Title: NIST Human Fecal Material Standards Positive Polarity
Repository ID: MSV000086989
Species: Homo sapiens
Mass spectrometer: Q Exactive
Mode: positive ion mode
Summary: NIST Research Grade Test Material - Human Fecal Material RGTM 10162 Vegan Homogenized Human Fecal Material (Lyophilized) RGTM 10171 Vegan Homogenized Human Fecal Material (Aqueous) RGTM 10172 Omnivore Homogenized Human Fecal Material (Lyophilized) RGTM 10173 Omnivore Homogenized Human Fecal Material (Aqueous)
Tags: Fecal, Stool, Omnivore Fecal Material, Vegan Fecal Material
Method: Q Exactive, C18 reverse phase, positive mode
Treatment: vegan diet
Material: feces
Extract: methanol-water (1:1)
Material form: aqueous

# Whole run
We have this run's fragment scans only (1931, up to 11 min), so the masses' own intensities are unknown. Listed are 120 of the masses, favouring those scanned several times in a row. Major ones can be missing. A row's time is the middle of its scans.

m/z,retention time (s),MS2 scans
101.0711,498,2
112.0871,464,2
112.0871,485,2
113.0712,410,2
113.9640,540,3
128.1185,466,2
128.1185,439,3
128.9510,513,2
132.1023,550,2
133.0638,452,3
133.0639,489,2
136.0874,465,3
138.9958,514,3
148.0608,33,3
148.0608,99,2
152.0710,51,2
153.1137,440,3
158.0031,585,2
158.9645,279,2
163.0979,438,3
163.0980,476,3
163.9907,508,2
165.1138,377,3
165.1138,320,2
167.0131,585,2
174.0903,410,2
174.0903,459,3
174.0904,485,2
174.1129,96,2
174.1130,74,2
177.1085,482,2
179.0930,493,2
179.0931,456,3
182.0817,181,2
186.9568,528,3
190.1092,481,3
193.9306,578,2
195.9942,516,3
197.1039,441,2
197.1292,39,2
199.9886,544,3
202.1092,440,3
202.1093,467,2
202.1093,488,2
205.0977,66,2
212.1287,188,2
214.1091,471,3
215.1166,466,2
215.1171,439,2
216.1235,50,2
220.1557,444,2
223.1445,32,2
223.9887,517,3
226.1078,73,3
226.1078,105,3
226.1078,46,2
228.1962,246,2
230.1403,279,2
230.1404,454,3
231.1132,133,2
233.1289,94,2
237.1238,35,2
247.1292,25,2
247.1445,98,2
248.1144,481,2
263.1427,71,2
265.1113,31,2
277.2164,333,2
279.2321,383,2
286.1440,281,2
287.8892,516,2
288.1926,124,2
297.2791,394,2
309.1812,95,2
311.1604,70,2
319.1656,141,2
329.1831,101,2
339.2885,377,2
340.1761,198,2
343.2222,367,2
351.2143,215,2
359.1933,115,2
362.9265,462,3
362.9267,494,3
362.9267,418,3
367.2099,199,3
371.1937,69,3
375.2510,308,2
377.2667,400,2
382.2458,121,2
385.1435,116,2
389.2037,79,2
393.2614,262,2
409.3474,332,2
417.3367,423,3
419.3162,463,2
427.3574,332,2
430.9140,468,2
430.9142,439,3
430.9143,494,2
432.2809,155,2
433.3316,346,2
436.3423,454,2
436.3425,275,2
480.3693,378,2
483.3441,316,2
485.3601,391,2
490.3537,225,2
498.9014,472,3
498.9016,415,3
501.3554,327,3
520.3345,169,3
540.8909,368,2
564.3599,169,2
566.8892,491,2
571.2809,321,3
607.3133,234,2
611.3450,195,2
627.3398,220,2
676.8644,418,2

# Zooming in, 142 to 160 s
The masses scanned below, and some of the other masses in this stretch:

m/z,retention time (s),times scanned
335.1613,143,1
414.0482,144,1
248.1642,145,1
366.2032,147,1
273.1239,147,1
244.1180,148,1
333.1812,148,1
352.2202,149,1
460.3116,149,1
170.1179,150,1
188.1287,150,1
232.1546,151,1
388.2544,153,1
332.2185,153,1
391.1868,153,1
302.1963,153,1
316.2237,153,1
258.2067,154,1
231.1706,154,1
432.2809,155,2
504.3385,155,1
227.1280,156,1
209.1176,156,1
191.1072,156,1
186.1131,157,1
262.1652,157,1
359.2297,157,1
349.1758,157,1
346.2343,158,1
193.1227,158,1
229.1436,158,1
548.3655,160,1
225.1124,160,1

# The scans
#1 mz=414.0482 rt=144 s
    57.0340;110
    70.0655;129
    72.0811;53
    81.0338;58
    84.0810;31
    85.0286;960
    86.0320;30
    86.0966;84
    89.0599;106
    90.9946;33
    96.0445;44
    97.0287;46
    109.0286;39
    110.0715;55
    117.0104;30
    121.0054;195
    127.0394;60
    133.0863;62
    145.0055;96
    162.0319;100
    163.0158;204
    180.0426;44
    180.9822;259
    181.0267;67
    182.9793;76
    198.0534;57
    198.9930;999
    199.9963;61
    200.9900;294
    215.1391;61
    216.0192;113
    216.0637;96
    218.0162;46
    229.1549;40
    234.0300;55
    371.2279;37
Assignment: Composition C12H23Cl3NO8+; not identified further. (p = 1.00).
Peaks:
  m/z 234.0300 C6H14Cl2NO4+
  m/z 216.0637 C6H15ClNO5+
  m/z 216.0192 C6H12Cl2NO3+
  m/z 198.9930 C6H9Cl2O3+
  m/z 198.0534 C6H13ClNO4+
  m/z 181.0267 C6H10ClO4+
  m/z 180.9822 C6H7Cl2O2+
  m/z 180.0426 C6H11ClNO3+
  m/z 163.0158 C6H8ClO3+
  m/z 162.0319 C6H9ClNO2+
  m/z 145.0055 C6H6ClO2+
  m/z 133.0863 C6H13O3+
  m/z 127.0394 C6H7O3+
  m/z 121.0054 C4H6ClO2+
  m/z 97.0287 C5H5O2+
  m/z 89.0599 C4H9O2+
  m/z 85.0286 C4H5O2+
  m/z 81.0338 C5H5O+
  m/z 57.0340 C3H5O+

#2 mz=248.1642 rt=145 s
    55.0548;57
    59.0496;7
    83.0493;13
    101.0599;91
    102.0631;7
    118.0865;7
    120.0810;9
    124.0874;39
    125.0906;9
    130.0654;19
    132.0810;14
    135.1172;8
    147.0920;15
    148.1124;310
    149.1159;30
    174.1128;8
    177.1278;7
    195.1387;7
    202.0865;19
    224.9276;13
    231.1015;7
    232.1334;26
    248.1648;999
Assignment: Composition C15H22NO2+; not identified further. (p = 1.00).
Peaks:
  m/z 248.1648 precursor
  m/z 232.1334 C14H18NO2+
  m/z 148.1124 C10H14N+
  m/z 132.0810 C9H10N+
  m/z 130.0654 C9H8N+
  m/z 101.0599 C5H9O2+
  m/z 83.0493 C5H7O+
  m/z 55.0548 C4H7+

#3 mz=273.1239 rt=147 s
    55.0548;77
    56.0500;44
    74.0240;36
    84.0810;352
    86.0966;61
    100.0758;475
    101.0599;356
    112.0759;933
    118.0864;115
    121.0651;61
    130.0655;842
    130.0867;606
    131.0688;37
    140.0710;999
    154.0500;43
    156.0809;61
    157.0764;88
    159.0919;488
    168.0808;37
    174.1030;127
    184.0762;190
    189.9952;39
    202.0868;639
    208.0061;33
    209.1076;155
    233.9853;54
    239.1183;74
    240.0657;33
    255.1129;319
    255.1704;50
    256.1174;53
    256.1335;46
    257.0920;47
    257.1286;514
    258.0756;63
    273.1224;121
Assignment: Likely formula C15H16N2O3 ([M+H]+, ion C15H17N2O3+). (p = 0.77).
Peaks:
  m/z 273.1224 precursor
  m/z 257.0920 C14H13N2O3+
  m/z 255.1129 C15H15N2O2+
  m/z 209.1076 C14H13N2+
  m/z 202.0868 C12H12NO2+
  m/z 184.0762 C12H10NO+
  m/z 159.0919 C10H11N2+
  m/z 157.0764 C10H9N2+
  m/z 156.0809 C11H10N+
  m/z 154.0500 C7H8NO3+
  m/z 140.0710 C7H10NO2+
  m/z 130.0867 C6H12NO2+
  m/z 130.0655 C9H8N+
  m/z 121.0651 C8H9O+
  m/z 118.0864 C5H12NO2+
  m/z 112.0759 C6H10NO+
  m/z 101.0599 C5H9O2+
  m/z 100.0758 C5H10NO+
  m/z 86.0966 C5H12N+
  m/z 84.0810 C5H10N+
  m/z 56.0500 C3H6N+
  m/z 55.0548 C4H7+

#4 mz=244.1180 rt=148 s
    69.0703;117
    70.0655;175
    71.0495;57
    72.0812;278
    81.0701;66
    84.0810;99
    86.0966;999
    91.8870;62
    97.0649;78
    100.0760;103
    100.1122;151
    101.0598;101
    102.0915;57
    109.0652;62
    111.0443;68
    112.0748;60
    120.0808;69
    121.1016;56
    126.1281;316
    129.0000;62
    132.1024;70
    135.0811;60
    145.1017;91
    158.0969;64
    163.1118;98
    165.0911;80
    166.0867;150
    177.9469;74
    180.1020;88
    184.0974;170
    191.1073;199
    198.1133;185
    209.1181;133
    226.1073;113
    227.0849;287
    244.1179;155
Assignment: Likely formula C11H17NO5 ([M+H]+, ion C11H18NO5+). (p = 0.93). Class: Carboxylic acids and derivatives.
Peaks:
  m/z 244.1179 precursor
  m/z 226.1073 C11H16NO4+
  m/z 198.1133 C10H16NO3+
  m/z 184.0974 C9H14NO3+
  m/z 180.1020 C10H14NO2+
  m/z 166.0867 C9H12NO2+
  m/z 165.0911 C10H13O2+
  m/z 135.0811 C9H11O+
  m/z 132.1024 C6H14NO2+
  m/z 126.1281 C8H16N+
  m/z 121.1016 C9H13+
  m/z 120.0808 C8H10N+
  m/z 111.0443 C6H7O2+
  m/z 109.0652 C7H9O+
  m/z 102.0915 C5H12NO+
  m/z 101.0598 C5H9O2+
  m/z 100.1122 C6H14N+
  m/z 100.0760 C5H10NO+
  m/z 97.0649 C6H9O+
  m/z 86.0966 C5H12N+
  m/z 84.0810 C5H10N+
  m/z 81.0701 C6H9+
  m/z 72.0812 C4H10N+
  m/z 71.0495 C4H7O+
  m/z 70.0655 C4H8N+
  m/z 69.0703 C5H9+

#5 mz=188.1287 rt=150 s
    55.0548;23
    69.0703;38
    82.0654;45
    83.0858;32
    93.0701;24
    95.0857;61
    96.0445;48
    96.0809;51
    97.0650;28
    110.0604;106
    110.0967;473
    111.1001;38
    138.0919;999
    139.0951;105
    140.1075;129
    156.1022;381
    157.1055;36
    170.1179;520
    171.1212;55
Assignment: Likely formula C9H17NO3 ([M+H]+, ion C9H18NO3+). (p = 0.99).
Peaks:
  m/z 170.1179 C9H16NO2+
  m/z 156.1022 C8H14NO2+
  m/z 140.1075 C8H14NO+
  m/z 138.0919 C8H12NO+
  m/z 110.0967 C7H12N+
  m/z 110.0604 C6H8NO+
  m/z 96.0809 C6H10N+
  m/z 96.0445 C5H6NO+
  m/z 95.0857 C7H11+
  m/z 82.0654 C5H8N+

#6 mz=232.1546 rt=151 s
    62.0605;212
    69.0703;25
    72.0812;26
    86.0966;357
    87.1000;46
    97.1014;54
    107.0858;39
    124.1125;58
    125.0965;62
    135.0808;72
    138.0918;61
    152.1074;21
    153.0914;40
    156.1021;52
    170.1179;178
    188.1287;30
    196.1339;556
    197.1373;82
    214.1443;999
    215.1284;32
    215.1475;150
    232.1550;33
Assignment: Composition C11H22NO4+; not identified further. (p = 0.99).
Peaks:
  m/z 232.1550 precursor
  m/z 214.1443 C11H20NO3+
  m/z 196.1339 C11H18NO2+
  m/z 170.1179 C9H16NO2+
  m/z 156.1021 C8H14NO2+
  m/z 153.0914 C9H13O2+
  m/z 138.0918 C8H12NO+
  m/z 135.0808 C9H11O+
  m/z 125.0965 C8H13O+
  m/z 124.1125 C8H14N+
  m/z 97.1014 C7H13+
  m/z 86.0966 C5H12N+
  m/z 62.0605 C2H8NO+

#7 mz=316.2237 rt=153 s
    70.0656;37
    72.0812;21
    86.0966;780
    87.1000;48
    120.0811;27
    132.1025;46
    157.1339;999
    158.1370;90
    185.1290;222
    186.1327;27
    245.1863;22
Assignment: Likely formula C15H29N3O4 ([M+H]+, ion C15H30N3O4+). (p = 1.00).
Possible structures for C15H29N3O4 [M+H]+ (probability):
  0.08 Ala-Ile-Ile, CCC(C)C(NC(=O)C(NC(=O)C(C)N)C(C)CC)C(=O)O
  0.06 Ala-Ile-Leu, CCC(C)C(NC(=O)C(C)N)C(=O)NC(CC(C)C)C(=O)O
  0.05 Ala-Leu-Ile, CCC(C)C(NC(=O)C(CC(C)C)NC(=O)C(C)N)C(=O)O
  0.03 Ala-Leu-Leu, CC(C)CC(NC(=O)C(CC(C)C)NC(=O)C(C)N)C(=O)O
  0.78 none of these
Peaks:
  m/z 185.1290 C9H17N2O2+
  m/z 157.1339 C8H17N2O+
  m/z 132.1025 C6H14NO2+
  m/z 86.0966 C5H12N+

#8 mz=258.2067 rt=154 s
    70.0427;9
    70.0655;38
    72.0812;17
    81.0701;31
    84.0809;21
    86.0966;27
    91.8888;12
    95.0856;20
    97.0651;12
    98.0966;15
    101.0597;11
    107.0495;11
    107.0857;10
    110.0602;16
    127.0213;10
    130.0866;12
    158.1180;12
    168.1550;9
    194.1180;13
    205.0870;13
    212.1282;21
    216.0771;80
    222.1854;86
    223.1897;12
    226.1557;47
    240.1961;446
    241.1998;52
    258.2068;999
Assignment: Likely formula C14H27NO3 ([M+H]+, ion C14H28NO3+). (p = 0.89).
Peaks:
  m/z 258.2068 precursor
  m/z 240.1961 C14H26NO2+
  m/z 222.1854 C14H24NO+
  m/z 95.0856 C7H11+
  m/z 86.0966 C5H12N+
  m/z 84.0809 C5H10N+
  m/z 81.0701 C6H9+
  m/z 70.0655 C4H8N+

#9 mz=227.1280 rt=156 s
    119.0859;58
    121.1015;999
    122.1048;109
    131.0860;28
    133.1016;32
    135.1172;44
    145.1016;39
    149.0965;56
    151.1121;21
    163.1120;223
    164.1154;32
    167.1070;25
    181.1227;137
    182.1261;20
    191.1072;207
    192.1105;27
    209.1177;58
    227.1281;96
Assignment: Composition C12H19O4+; not identified further. (p = 1.00).
Peaks:
  m/z 227.1281 precursor
  m/z 209.1177 C12H17O3+
  m/z 191.1072 C12H15O2+
  m/z 181.1227 C11H17O2+
  m/z 163.1120 C11H15O+
  m/z 149.0965 C10H13O+
  m/z 135.1172 C10H15+
  m/z 121.1015 C9H13+
  m/z 119.0859 C9H11+

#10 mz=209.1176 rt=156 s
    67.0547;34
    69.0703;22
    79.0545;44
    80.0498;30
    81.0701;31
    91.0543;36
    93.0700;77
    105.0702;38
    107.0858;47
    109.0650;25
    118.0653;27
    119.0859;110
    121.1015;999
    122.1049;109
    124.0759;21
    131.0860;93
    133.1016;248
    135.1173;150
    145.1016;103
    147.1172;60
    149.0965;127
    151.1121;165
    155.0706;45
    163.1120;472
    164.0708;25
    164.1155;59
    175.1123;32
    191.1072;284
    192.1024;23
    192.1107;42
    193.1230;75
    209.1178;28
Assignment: Composition C12H17O3+; not identified further. (p = 1.00).
Peaks:
  m/z 209.1178 precursor
  m/z 191.1072 C12H15O2+
  m/z 163.1120 C11H15O+
  m/z 155.0706 C8H11O3+
  m/z 151.1121 C10H15O+
  m/z 149.0965 C10H13O+
  m/z 147.1172 C11H15+
  m/z 145.1016 C11H13+
  m/z 135.1173 C10H15+
  m/z 133.1016 C10H13+
  m/z 131.0860 C10H11+
  m/z 121.1015 C9H13+
  m/z 119.0859 C9H11+
  m/z 107.0858 C8H11+
  m/z 93.0700 C7H9+
  m/z 79.0545 C6H7+

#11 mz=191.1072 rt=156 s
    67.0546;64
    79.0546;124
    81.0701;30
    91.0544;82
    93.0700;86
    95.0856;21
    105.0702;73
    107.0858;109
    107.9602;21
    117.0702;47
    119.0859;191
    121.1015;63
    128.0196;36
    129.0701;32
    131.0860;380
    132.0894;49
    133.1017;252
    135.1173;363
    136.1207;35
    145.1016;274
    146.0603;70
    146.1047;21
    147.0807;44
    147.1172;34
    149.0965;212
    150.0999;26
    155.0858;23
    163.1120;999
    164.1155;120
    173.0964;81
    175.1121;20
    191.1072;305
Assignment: Composition C12H15O2+; not identified further. (p = 0.99).
Peaks:
  m/z 191.1072 precursor
  m/z 173.0964 C12H13O+
  m/z 163.1120 C11H15O+
  m/z 149.0965 C10H13O+
  m/z 147.0807 C10H11O+
  m/z 145.1016 C11H13+
  m/z 135.1173 C10H15+
  m/z 133.1017 C10H13+
  m/z 131.0860 C10H11+
  m/z 121.1015 C9H13+
  m/z 119.0859 C9H11+
  m/z 117.0702 C9H9+
  m/z 107.0858 C8H11+
  m/z 105.0702 C8H9+
  m/z 93.0700 C7H9+
  m/z 91.0544 C7H7+
  m/z 79.0546 C6H7+
  m/z 67.0546 C5H7+

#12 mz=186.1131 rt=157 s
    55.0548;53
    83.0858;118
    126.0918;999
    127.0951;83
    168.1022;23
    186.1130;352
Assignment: Likely formula C9H15NO3 ([M+H]+, ion C9H16NO3+). (p = 0.94).
Peaks:
  m/z 186.1130 precursor
  m/z 126.0918 C7H12NO+
  m/z 83.0858 C6H11+
  m/z 55.0548 C4H7+

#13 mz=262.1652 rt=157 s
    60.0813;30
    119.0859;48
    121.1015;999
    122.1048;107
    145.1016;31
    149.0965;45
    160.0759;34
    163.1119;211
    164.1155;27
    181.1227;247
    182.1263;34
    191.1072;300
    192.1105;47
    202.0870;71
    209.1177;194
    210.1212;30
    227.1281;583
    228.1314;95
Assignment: Composition C12H24NO5+; not identified further. (p = 1.00).
Peaks:
  m/z 227.1281 C12H19O4+
  m/z 209.1177 C12H17O3+
  m/z 191.1072 C12H15O2+
  m/z 181.1227 C11H17O2+
  m/z 163.1119 C11H15O+
  m/z 149.0965 C10H13O+
  m/z 121.1015 C9H13+
  m/z 119.0859 C9H11+

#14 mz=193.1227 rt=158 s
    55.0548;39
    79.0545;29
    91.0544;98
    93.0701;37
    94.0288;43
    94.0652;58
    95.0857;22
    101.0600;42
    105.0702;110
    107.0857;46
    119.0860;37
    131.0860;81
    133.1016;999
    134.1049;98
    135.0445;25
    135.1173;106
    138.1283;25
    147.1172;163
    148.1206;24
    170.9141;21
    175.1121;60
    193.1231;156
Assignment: Composition C12H17O2+; not identified further. (p = 1.00).
Peaks:
  m/z 193.1231 precursor
  m/z 175.1121 C12H15O+
  m/z 147.1172 C11H15+
  m/z 135.1173 C10H15+
  m/z 133.1016 C10H13+
  m/z 131.0860 C10H11+
  m/z 107.0857 C8H11+
  m/z 105.0702 C8H9+
  m/z 101.0600 C5H9O2+
  m/z 91.0544 C7H7+

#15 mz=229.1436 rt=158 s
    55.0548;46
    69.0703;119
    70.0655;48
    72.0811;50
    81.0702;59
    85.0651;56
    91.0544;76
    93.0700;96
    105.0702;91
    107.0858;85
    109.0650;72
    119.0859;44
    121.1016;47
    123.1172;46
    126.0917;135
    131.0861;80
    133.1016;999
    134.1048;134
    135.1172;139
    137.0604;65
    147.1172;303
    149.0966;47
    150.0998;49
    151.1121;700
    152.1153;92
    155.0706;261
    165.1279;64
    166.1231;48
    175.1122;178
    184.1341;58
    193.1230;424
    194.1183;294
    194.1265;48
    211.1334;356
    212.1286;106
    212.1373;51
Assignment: Likely formula C12H20O4 ([M+H]+, ion C12H21O4+). (p = 0.93).
Possible structures for C12H20O4 [M+H]+ (probability):
  0.09 11-hydroxy-9,10-dihydrojasmonic acid, CC(O)CCCC1C(=O)CCC1CC(=O)O
  0.06 12-hydroxy-9,10-dihydrojasmonic acid, O=C(O)CC1CCC(=O)C1CCCCCO
  0.03 CCC(O)CCC1C(=O)CCC1CC(=O)O (in silico)
  0.82 none of these
Peaks:
  m/z 211.1334 C12H19O3+
  m/z 193.1230 C12H17O2+
  m/z 175.1122 C12H15O+
  m/z 165.1279 C11H17O+
  m/z 155.0706 C8H11O3+
  m/z 151.1121 C10H15O+
  m/z 149.0966 C10H13O+
  m/z 147.1172 C11H15+
  m/z 135.1172 C10H15+
  m/z 133.1016 C10H13+
  m/z 131.0861 C10H11+
  m/z 123.1172 C9H15+
  m/z 121.1016 C9H13+
  m/z 119.0859 C9H11+
  m/z 109.0650 C7H9O+
  m/z 107.0858 C8H11+
  m/z 105.0702 C8H9+
  m/z 93.0700 C7H9+
  m/z 91.0544 C7H7+
  m/z 85.0651 C5H9O+
  m/z 81.0702 C6H9+
  m/z 69.0703 C5H9+
  m/z 55.0548 C4H7+

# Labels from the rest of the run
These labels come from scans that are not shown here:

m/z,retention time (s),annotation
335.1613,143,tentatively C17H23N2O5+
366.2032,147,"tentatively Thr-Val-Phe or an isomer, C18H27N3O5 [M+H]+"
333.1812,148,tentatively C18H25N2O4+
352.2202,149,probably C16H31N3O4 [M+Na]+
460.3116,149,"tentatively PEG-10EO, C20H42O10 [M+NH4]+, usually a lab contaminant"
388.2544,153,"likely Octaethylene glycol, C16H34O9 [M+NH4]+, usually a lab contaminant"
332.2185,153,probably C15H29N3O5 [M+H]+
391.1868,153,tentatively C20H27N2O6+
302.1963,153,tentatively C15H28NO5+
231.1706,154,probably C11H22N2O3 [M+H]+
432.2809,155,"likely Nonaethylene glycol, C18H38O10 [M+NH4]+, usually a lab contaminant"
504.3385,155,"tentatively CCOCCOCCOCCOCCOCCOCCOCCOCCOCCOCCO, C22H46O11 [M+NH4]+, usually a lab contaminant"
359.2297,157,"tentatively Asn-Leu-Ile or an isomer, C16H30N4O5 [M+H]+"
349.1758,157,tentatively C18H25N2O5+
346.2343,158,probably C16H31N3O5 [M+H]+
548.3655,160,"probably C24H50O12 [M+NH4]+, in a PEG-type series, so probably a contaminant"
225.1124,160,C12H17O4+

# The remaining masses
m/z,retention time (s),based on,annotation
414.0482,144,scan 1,C12H23Cl3NO8+
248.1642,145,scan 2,C15H22NO2+
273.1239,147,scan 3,probably C15H16N2O3 [M+H]+
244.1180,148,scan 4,probably C11H17NO5 [M+H]+
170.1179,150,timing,probably [M+H-H2O]+ of the molecule that gives 188.1287 (C9H17NO3)
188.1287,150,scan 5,probably C9H17NO3 [M+H]+
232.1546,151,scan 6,C11H22NO4+
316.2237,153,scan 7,probably C15H29N3O4 [M+H]+
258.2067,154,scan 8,probably C14H27NO3 [M+H]+
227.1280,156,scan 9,C12H19O4+
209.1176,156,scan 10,C12H17O3+
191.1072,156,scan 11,C12H15O2+
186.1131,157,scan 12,probably C9H15NO3 [M+H]+
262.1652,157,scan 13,C12H24NO5+
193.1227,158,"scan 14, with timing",probably [M+H-2H2O]+ of the molecule that gives 229.1436 (C12H20O4)
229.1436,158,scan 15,probably C12H20O4 [M+H]+

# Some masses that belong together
- At 150 s, 2 masses probably come from one molecule, C9H17NO3: 188.1287 [M+H]+ and 170.1179 [M+H-H2O]+.
- At 158 s, 2 masses probably come from one molecule, C12H20O4: 229.1436 [M+H]+ and 193.1227 [M+H-2H2O]+.